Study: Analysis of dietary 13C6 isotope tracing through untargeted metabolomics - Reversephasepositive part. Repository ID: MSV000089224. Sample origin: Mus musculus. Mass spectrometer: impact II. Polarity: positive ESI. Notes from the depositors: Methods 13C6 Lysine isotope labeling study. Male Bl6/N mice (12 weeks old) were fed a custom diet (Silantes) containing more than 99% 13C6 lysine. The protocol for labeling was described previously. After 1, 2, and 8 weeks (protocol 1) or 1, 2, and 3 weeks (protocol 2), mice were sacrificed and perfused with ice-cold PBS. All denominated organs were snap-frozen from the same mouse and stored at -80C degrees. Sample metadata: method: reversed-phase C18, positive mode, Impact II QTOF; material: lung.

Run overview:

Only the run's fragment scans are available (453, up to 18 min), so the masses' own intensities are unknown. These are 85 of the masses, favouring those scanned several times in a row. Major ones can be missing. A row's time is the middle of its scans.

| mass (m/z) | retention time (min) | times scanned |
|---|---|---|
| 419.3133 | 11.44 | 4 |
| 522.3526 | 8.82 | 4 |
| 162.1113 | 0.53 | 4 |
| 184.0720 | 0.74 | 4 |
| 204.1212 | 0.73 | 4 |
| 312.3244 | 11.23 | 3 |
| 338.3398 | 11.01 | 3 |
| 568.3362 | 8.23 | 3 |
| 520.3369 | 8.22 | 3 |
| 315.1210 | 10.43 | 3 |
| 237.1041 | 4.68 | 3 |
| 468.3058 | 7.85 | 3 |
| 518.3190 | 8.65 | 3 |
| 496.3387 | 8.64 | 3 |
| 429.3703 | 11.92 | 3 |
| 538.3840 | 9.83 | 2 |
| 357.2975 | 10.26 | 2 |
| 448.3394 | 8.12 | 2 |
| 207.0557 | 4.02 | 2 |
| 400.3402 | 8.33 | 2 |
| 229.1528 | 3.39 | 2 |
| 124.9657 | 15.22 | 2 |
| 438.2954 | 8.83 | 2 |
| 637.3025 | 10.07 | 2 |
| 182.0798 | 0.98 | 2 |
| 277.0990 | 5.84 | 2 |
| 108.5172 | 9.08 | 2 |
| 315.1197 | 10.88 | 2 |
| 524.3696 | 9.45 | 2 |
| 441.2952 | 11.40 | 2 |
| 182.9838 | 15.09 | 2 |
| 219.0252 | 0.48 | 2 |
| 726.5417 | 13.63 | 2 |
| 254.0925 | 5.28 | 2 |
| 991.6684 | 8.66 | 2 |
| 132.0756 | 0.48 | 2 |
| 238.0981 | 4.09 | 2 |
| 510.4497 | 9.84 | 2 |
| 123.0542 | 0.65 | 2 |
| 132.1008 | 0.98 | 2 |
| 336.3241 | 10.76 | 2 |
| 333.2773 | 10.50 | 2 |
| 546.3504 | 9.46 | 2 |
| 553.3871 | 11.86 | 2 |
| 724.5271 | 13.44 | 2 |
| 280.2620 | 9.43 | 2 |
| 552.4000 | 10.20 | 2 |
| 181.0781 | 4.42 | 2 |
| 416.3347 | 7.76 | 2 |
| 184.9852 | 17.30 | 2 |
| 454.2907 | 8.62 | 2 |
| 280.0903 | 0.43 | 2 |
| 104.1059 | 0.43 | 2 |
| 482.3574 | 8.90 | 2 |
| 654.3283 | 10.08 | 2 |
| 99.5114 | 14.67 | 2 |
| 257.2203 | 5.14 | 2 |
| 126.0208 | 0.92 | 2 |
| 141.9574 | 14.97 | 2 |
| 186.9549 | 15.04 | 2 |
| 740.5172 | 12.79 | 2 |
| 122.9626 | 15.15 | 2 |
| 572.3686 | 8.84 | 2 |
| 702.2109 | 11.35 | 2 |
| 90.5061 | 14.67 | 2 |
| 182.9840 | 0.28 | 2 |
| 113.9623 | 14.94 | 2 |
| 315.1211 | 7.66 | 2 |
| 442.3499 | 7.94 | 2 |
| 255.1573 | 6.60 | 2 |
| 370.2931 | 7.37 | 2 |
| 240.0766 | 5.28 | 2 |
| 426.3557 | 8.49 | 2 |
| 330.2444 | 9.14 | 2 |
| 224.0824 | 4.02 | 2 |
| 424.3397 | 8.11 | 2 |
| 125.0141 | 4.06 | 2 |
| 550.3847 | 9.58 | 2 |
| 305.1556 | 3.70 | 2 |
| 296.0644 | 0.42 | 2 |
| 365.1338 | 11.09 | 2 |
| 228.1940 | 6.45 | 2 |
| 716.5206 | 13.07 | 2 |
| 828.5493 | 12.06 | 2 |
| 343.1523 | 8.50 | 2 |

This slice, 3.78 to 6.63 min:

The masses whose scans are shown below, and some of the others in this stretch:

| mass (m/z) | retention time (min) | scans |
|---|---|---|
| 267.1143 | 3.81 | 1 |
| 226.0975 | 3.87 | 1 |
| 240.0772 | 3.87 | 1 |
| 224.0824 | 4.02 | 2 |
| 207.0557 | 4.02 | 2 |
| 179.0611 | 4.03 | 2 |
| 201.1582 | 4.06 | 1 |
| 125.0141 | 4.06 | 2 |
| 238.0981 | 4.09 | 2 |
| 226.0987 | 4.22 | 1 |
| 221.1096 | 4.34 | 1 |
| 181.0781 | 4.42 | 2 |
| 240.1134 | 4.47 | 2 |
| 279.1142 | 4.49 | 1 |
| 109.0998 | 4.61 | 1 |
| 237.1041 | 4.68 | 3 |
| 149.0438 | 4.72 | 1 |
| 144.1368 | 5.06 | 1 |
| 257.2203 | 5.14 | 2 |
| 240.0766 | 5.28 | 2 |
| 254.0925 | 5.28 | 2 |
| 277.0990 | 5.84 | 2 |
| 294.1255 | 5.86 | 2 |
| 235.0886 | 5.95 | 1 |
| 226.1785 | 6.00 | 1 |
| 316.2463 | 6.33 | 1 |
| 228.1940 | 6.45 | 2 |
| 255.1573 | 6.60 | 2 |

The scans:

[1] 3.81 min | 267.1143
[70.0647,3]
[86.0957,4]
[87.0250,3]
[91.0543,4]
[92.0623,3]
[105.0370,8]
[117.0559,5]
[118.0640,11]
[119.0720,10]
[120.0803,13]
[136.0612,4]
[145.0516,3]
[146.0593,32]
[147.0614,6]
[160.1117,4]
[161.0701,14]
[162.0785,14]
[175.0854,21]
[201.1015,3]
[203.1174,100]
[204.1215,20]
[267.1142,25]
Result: Fragments with one fitting formula: 120.0803 C8H10N+, 118.0640 C8H8N+. Tentative formulas, best first: C13H19N2O2S+, score 0.48. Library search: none.

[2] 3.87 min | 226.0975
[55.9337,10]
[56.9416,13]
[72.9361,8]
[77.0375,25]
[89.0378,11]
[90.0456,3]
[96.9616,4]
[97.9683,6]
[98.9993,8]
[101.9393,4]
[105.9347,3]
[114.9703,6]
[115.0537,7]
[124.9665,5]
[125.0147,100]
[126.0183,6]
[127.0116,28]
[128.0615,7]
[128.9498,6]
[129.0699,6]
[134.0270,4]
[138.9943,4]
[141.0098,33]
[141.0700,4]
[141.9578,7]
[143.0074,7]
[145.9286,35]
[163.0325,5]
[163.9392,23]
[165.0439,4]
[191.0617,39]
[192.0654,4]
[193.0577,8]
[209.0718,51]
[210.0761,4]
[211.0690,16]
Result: The ion is C12H17ClNO+.
Assigned peaks: 77.0375: C6H5+; 89.0378: C7H5+; 98.9993: C5H4Cl+; 115.0537: C9H7+; 125.0147: C7H6Cl+; 129.0699: C10H9+; 138.9943: C7H4ClO+; 141.0098: C7H6ClO+; 191.0617: C12H12Cl+; 209.0718: C12H14ClO+

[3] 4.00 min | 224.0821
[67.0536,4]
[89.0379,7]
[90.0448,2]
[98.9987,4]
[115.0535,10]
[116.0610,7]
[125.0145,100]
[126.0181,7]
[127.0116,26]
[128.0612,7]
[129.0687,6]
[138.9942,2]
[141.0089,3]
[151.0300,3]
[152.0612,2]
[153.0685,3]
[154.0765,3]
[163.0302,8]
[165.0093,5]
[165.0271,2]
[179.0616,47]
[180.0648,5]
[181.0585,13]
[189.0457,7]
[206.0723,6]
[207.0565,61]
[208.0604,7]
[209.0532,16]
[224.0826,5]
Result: The ion is C12H15ClNO+.
Assigned peaks: 67.0536: C5H7+; 89.0379: C7H5+; 115.0535: C9H7+; 125.0145: C7H6Cl+; 129.0687: C10H9+; 163.0302: C10H8Cl+; 165.0093: C9H6ClO+; 179.0616: C11H12Cl+; 189.0457: C12H10Cl+; 206.0723: C12H13ClN+; 207.0565: C12H12ClO+; 224.0826: precursor

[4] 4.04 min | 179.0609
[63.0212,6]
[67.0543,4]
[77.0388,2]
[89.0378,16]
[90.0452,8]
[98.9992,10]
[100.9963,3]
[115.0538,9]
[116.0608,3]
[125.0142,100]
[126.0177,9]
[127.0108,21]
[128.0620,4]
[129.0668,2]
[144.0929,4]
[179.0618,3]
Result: The ion is C11H12Cl+. May be an in-source fragment.
Assigned peaks: 89.0378: C7H5+; 98.9992: C5H4Cl+; 115.0538: C9H7+; 125.0142: C7H6Cl+; 179.0618: precursor

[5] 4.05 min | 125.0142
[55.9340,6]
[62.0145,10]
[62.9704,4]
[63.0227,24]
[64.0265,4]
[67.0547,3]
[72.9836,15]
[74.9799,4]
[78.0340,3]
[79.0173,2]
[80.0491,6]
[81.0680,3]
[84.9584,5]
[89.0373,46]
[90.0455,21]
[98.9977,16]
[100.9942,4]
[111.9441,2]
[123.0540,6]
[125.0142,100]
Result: The ion is C7H6Cl+. May be an in-source fragment.
Assigned peaks: 63.0227: C5H3+; 72.9836: C3H2Cl+; 89.0373: C7H5+; 90.0455: C7H6+•; 125.0142: precursor

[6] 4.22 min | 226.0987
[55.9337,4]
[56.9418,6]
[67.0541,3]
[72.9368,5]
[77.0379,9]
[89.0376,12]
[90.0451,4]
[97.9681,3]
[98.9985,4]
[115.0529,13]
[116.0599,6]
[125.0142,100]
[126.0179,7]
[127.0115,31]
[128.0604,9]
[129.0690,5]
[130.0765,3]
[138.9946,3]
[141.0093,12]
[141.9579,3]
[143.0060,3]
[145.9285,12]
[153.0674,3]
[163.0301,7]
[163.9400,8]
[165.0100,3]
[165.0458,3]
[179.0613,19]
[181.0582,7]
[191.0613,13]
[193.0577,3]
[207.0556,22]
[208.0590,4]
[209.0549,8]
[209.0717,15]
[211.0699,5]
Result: Best ion formula, uncertain: C12H17ClNO+. This spectrum alone may not be enough to confirm it.
Assigned peaks: 77.0379: C6H5+; 89.0376: C7H5+; 98.9985: C5H4Cl+; 115.0529: C9H7+; 125.0142: C7H6Cl+; 129.0690: C10H9+; 141.0093: C7H6ClO+; 163.0301: C10H8Cl+; 179.0613: C11H12Cl+; 191.0613: C12H12Cl+; 209.0717: C12H14ClO+

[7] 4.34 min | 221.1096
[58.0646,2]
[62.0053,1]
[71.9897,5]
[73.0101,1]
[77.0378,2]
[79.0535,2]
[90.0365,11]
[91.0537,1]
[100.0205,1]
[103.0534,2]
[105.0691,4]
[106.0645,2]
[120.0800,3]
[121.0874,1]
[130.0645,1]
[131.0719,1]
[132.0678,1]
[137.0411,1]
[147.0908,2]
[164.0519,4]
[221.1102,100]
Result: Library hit: Xylazine; C12H16N2S; [M+H]+; Cc1cccc(C)c1NC1=NCCCS1.
Assigned peaks: 58.0646: C3H8N+; 62.0053: CH4NS+; 71.9897: C2H2NS+; 73.0101: C3H5S+; 79.0535: C6H7+; 90.0365: C3H8NS+; 100.0205: C4H6NS+; 103.0534: C8H7+; 105.0691: C8H9+; 106.0645: C7H8N+; 120.0800: C8H10N+; 121.0874: C8H11N+•; 130.0645: C9H8N+; 137.0411: C8H9S+; 147.0908: C9H11N2+; 164.0519: C9H10NS+; 221.1102: precursor

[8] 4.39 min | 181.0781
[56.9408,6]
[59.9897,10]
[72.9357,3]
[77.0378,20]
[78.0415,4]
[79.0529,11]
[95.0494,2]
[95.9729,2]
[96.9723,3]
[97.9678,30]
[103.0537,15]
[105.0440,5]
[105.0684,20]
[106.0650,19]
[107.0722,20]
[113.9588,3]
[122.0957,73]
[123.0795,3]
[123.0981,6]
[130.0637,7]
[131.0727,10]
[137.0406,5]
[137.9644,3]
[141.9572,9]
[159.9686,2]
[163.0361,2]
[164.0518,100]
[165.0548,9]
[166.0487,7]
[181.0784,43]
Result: Likely formula C9H12N2S ([M+H]+, ion C9H13N2S+). Class: Benzene and substituted derivatives.
Assigned peaks: 59.9897: CH2NS+; 77.0378: C6H5+; 79.0529: C6H7+; 103.0537: C8H7+; 105.0440: C6H5N2+; 105.0684: C8H9+; 106.0650: C7H8N+; 107.0722: C7H9N+•; 122.0957: C8H12N+; 130.0637: C9H8N+; 131.0727: C9H9N+•; 137.0406: C8H9S+; 164.0518: C9H10NS+; 181.0784: precursor

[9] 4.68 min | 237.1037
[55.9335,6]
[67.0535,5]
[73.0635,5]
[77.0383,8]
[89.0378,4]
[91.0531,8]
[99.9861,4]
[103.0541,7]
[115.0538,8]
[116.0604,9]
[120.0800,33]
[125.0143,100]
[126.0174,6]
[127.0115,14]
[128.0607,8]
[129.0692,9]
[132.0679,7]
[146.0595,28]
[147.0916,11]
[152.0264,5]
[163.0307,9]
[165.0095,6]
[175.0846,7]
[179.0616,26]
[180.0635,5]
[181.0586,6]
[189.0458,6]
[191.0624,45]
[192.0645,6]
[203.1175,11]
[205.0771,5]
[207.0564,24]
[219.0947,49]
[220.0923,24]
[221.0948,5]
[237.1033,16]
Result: Best ion formula, uncertain: C12H17N2OS+. This spectrum alone may not be enough to confirm it.
Assigned peaks: 67.0535: C5H7+; 73.0635: C4H9O+; 77.0383: C6H5+; 89.0378: C7H5+; 91.0531: C7H7+; 103.0541: C8H7+; 115.0538: C9H7+; 120.0800: C8H10N+; 129.0692: C10H9+; 146.0595: C9H8NO+; 147.0916: C9H11N2+; 163.0307: C8H7N2S+; 175.0846: C10H11N2O+; 191.0624: C10H11N2S+; 203.1175: C12H15N2O+; 205.0771: C11H13N2S+; 207.0564: C10H11N2OS+; 219.0947: C12H15N2S+; 237.1033: precursor

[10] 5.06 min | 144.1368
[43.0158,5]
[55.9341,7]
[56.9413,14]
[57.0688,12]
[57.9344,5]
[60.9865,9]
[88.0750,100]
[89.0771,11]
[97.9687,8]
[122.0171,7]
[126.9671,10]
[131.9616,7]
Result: Best ion formula, uncertain: C8H18NO+.
Assigned peaks: 57.0688: C4H9+; 88.0750: C4H10NO+

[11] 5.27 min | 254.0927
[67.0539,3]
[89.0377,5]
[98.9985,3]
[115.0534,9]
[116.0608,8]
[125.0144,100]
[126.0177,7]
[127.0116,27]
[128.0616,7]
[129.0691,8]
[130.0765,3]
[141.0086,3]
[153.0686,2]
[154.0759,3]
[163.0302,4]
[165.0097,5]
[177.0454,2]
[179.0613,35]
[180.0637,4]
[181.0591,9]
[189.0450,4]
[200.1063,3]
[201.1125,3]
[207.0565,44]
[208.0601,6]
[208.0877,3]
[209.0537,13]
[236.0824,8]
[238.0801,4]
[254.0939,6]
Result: The ion is C13H17ClNO2+.
Assigned peaks: 89.0377: C7H5+; 115.0534: C9H7+; 125.0144: C7H6Cl+; 129.0691: C10H9+; 163.0302: C10H8Cl+; 165.0097: C9H6ClO+; 179.0613: C11H12Cl+; 189.0450: C12H10Cl+; 207.0565: C12H12ClO+; 236.0824: C13H15ClNO+; 254.0939: precursor

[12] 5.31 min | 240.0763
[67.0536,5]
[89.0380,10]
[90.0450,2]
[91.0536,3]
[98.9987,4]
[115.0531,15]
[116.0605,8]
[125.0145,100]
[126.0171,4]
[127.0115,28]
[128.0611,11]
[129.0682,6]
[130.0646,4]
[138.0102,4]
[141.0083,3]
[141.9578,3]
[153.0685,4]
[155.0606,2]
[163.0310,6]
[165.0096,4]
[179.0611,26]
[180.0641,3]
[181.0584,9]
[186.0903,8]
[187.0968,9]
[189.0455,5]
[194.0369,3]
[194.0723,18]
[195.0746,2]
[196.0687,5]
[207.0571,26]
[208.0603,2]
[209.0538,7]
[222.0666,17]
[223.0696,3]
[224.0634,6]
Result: Likely formula C12H14ClNO2 ([M+H]+, ion C12H15ClNO2+).
Possible structures for C12H14ClNO2 [M+H]+ (probability): O=C1CCCCC1(NO)c1ccccc1Cl (in silico) 0.19; something else 0.81
Assigned peaks: 67.0536: C5H7+; 89.0380: C7H5+; 98.9987: C5H4Cl+; 115.0531: C9H7+; 125.0145: C7H6Cl+; 128.0611: C10H8+•; 129.0682: C10H9+; 130.0646: C9H8N+; 138.0102: C7H5ClN+; 165.0096: C9H6ClO+; 179.0611: C11H12Cl+; 186.0903: C12H12NO+; 194.0723: C11H13ClN+; 222.0666: C12H13ClNO+

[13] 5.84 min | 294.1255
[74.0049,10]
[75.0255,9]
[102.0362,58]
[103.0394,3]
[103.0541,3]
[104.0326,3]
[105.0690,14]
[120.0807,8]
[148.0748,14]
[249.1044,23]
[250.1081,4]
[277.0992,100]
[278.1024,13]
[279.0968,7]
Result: Best ion formula, uncertain: C14H20N3O2S+.
Assigned peaks: 74.0049: C2H4NS+; 75.0255: C3H7S+; 102.0362: C4H8NS+; 105.0690: C8H9+; 120.0807: C8H10N+; 148.0748: C9H10NO+; 249.1044: C13H17N2OS+; 277.0992: C14H17N2O2S+

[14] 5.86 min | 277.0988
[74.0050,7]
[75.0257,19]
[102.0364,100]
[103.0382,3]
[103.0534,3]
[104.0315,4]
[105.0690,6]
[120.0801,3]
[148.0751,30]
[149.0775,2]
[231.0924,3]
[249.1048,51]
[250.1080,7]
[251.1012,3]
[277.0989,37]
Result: The ion is C14H17N2O2S+.
Assigned peaks: 74.0050: C2H4NS+; 75.0257: C3H7S+; 102.0364: C4H8NS+; 105.0690: C8H9+; 148.0751: C9H10NO+; 249.1048: C13H17N2OS+; 277.0989: precursor

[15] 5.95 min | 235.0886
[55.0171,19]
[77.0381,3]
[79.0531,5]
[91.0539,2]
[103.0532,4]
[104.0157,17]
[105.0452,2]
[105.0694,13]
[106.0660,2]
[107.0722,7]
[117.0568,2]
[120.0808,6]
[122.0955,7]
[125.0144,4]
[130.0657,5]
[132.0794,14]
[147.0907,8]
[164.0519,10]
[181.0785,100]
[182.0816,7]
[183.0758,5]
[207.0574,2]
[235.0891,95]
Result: Likely formula C12H14N2OS ([M+H]+, ion C12H15N2OS+). Class: Benzene and substituted derivatives.
Possible structures for C12H14N2OS [M+H]+ (probability): 2-(2,6-dimethylphenyl)imino-1,3-thiazinan-4-one, Cc1cccc(C)c1N=C1NC(=O)CCS1 0.49; 2-(2,4-dimethylphenyl)imino-1,3-thiazinan-4-one, Cc1ccc(N=C2NC(=O)CCS2)c(C)c1 0.13; something else 0.38
Assigned peaks: 55.0171: C3H3O+; 79.0531: C6H7+; 104.0157: C3H6NOS+; 105.0694: C8H9+; 120.0808: C8H10N+; 122.0955: C8H12N+; 132.0794: C9H10N+; 147.0907: C9H11N2+; 164.0519: C9H10NS+; 181.0785: C9H13N2S+; 235.0891: precursor

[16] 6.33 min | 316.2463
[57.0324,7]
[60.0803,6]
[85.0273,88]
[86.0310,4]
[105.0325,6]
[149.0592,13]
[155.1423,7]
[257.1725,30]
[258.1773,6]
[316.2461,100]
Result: acylcarnitine; CAR 10:0; C17H33NO4; [M+H]+. Branching and the place of the chain on the backbone are not determined.
Assigned peaks: 57.0324: C3H5O+; 60.0803: C3H10N+; 85.0273: C4H5O2+; 105.0325: C7H5O+; 149.0592: C9H9O2+; 155.1423: C10H19O+; 257.1725: C14H25O4+; 316.2461: precursor

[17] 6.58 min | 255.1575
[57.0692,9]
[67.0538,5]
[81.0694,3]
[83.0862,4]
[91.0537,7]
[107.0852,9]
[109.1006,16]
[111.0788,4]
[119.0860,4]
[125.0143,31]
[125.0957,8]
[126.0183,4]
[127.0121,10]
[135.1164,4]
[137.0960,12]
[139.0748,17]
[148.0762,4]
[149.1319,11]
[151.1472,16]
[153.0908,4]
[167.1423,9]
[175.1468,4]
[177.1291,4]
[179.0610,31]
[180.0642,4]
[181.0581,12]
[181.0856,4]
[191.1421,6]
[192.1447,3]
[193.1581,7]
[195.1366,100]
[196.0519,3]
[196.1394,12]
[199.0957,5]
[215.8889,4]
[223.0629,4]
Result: Likely formula C14H22O4 ([M+H]+, ion C14H23O4+).
Assigned peaks: 57.0692: C4H9+; 67.0538: C5H7+; 91.0537: C7H7+; 107.0852: C8H11+; 109.1006: C8H13+; 125.0957: C8H13O+; 135.1164: C10H15+; 137.0960: C9H13O+; 139.0748: C8H11O2+; 149.1319: C11H17+; 151.1472: C11H19+; 153.0908: C9H13O2+; 167.1423: C11H19O+; 191.1421: C13H19O+; 193.1581: C13H21O+; 195.1366: C12H19O2+; 199.0957: C10H15O4+

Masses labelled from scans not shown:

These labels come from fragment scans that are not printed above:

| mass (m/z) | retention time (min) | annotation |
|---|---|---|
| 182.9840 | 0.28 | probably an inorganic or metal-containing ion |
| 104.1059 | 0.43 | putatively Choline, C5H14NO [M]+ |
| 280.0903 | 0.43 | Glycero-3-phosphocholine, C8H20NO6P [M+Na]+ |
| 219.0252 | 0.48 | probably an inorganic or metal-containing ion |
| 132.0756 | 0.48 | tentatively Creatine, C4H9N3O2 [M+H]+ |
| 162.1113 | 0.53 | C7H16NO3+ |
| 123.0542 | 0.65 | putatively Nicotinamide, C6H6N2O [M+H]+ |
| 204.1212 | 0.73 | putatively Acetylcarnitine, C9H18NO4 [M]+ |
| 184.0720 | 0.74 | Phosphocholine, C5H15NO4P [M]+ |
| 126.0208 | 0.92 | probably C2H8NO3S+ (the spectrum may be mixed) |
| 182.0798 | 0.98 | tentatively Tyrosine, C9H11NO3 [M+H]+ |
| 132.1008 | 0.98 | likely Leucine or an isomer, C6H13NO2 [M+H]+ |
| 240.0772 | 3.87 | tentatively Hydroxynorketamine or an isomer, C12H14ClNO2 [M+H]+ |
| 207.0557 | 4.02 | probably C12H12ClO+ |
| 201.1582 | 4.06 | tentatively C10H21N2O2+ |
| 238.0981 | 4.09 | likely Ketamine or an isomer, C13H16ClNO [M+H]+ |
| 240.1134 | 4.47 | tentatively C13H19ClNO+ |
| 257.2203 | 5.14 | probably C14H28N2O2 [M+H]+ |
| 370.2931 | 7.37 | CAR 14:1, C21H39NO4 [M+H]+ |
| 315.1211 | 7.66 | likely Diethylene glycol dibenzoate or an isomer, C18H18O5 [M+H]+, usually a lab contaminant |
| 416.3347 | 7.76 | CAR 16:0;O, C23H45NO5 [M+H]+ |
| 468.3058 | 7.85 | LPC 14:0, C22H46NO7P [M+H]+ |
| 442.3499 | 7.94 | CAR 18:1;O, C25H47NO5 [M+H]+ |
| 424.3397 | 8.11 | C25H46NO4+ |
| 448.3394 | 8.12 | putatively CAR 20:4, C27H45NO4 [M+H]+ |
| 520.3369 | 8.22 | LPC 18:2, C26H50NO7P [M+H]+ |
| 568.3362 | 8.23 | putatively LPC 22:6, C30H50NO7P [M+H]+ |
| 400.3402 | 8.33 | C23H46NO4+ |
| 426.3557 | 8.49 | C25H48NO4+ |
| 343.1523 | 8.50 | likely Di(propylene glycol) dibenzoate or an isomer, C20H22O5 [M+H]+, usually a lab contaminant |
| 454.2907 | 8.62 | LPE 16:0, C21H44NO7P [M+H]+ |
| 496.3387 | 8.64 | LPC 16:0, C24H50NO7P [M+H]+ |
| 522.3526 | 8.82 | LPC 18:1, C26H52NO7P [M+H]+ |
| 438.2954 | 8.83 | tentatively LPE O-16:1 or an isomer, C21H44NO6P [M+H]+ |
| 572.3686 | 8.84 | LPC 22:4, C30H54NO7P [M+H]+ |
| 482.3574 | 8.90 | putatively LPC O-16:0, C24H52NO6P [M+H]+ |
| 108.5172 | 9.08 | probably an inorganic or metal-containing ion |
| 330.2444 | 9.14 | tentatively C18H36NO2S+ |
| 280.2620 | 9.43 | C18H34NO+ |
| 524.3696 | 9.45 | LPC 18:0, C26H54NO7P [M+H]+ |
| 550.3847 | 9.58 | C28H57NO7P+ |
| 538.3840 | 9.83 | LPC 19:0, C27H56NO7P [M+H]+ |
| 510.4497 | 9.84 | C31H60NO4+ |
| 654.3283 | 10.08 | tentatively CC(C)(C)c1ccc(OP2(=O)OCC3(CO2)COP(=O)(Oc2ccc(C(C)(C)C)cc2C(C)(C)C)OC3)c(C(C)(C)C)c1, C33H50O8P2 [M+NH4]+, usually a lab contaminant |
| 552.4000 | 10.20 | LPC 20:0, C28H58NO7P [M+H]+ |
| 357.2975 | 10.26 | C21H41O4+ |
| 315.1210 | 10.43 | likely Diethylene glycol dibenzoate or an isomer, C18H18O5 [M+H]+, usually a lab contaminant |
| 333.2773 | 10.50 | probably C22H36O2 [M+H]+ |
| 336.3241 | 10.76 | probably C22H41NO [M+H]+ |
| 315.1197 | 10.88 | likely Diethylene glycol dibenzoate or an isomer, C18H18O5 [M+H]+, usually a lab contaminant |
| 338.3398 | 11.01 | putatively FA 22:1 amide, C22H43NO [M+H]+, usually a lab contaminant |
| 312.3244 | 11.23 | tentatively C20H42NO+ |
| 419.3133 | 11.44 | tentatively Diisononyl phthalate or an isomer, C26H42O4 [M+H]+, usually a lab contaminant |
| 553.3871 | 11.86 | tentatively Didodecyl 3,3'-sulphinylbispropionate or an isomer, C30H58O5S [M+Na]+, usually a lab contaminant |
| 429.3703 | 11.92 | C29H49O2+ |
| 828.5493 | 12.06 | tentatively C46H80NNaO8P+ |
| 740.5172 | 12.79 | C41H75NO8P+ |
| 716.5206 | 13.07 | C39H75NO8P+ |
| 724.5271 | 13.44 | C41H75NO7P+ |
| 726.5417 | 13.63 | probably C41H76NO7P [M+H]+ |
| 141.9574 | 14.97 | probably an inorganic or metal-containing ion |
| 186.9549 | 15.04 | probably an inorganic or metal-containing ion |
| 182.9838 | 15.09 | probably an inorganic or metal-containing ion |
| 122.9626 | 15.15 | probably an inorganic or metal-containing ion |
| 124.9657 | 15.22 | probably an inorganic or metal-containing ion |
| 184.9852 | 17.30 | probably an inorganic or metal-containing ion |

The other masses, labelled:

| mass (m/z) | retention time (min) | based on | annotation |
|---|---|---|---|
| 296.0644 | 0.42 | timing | probably [M+K]+ of the molecule that gives 280.0903 (Glycero-3-phosphocholine) |
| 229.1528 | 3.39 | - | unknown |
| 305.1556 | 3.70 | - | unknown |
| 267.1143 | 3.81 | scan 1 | unknown |
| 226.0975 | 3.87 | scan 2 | C12H17ClNO+ |
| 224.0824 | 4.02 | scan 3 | C12H15ClNO+ |
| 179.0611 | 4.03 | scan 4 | C11H12Cl+ |
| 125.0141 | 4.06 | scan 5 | probably C7H6Cl+ |
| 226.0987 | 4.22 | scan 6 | tentatively C12H17ClNO+ |
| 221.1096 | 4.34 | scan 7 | putatively Xylazine, C12H16N2S [M+H]+ |
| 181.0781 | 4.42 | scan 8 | probably C9H12N2S [M+H]+ |
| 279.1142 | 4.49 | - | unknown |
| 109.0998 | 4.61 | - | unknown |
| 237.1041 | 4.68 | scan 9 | tentatively C12H17N2OS+ |
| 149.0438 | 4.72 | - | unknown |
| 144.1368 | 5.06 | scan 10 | tentatively C8H18NO+ |
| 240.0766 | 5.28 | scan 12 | probably C12H14ClNO2 [M+H]+ |
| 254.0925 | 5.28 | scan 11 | C13H17ClNO2+ |
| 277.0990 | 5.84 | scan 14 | C14H17N2O2S+ |
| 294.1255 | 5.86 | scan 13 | tentatively C14H20N3O2S+ |
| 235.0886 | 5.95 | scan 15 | probably C12H14N2OS [M+H]+ |
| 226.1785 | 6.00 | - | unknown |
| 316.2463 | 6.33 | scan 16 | CAR 10:0, C17H33NO4 [M+H]+ |
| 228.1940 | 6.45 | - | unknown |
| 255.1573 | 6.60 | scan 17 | probably C14H22O4 [M+H]+ |
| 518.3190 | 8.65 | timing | probably [M+Na]+ of the molecule that gives 496.3387 (LPC 16:0) |
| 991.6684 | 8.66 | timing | probably [2M+H]+ of the molecule that gives 496.3387 (LPC 16:0) |
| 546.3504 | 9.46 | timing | probably [M+Na]+ of the molecule that gives 524.3696 (LPC 18:0) |
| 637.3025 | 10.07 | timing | probably [M+H]+ of the molecule that gives 654.3283 (C33H50O8P2), usually a lab contaminant |
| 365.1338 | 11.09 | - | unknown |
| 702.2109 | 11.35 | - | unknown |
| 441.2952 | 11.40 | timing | probably [M+Na]+ of the molecule that gives 419.3133 (tentatively Diisononyl phthalate or an isomer), usually a lab contaminant |
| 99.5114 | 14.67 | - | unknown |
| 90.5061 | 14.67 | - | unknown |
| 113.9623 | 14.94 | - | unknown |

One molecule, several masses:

- At 0.43 min, 2 masses probably come from one molecule, Glycero-3-phosphocholine (C8H20NO6P): 280.0903 [M+Na]+ and 296.0644 [M+K]+.
- At 8.64 min, 3 masses probably come from one molecule, LPC 16:0 (C24H50NO7P): 496.3387 [M+H]+, 518.3190 [M+Na]+ and 991.6684 [2M+H]+.
- At 9.45 min, 2 masses probably come from one molecule, LPC 18:0 (C26H54NO7P): 524.3696 [M+H]+ and 546.3504 [M+Na]+.
- At 10.08 min, 2 masses probably come from one molecule, tentatively CC(C)(C)c1ccc(OP2(=O)OCC3(CO2)COP(=O)(Oc2ccc(C(C)(C)C)cc2C(C)(C)C)OC3)c(C(C)(C)C)c1 (C33H50O8P2), usually a lab contaminant: 654.3283 [M+NH4]+ and 637.3025 [M+H]+.
- At 11.44 min, 2 masses probably come from one molecule, tentatively Diisononyl phthalate or an isomer (C26H42O4), usually a lab contaminant: 419.3133 [M+H]+ and 441.2952 [M+Na]+.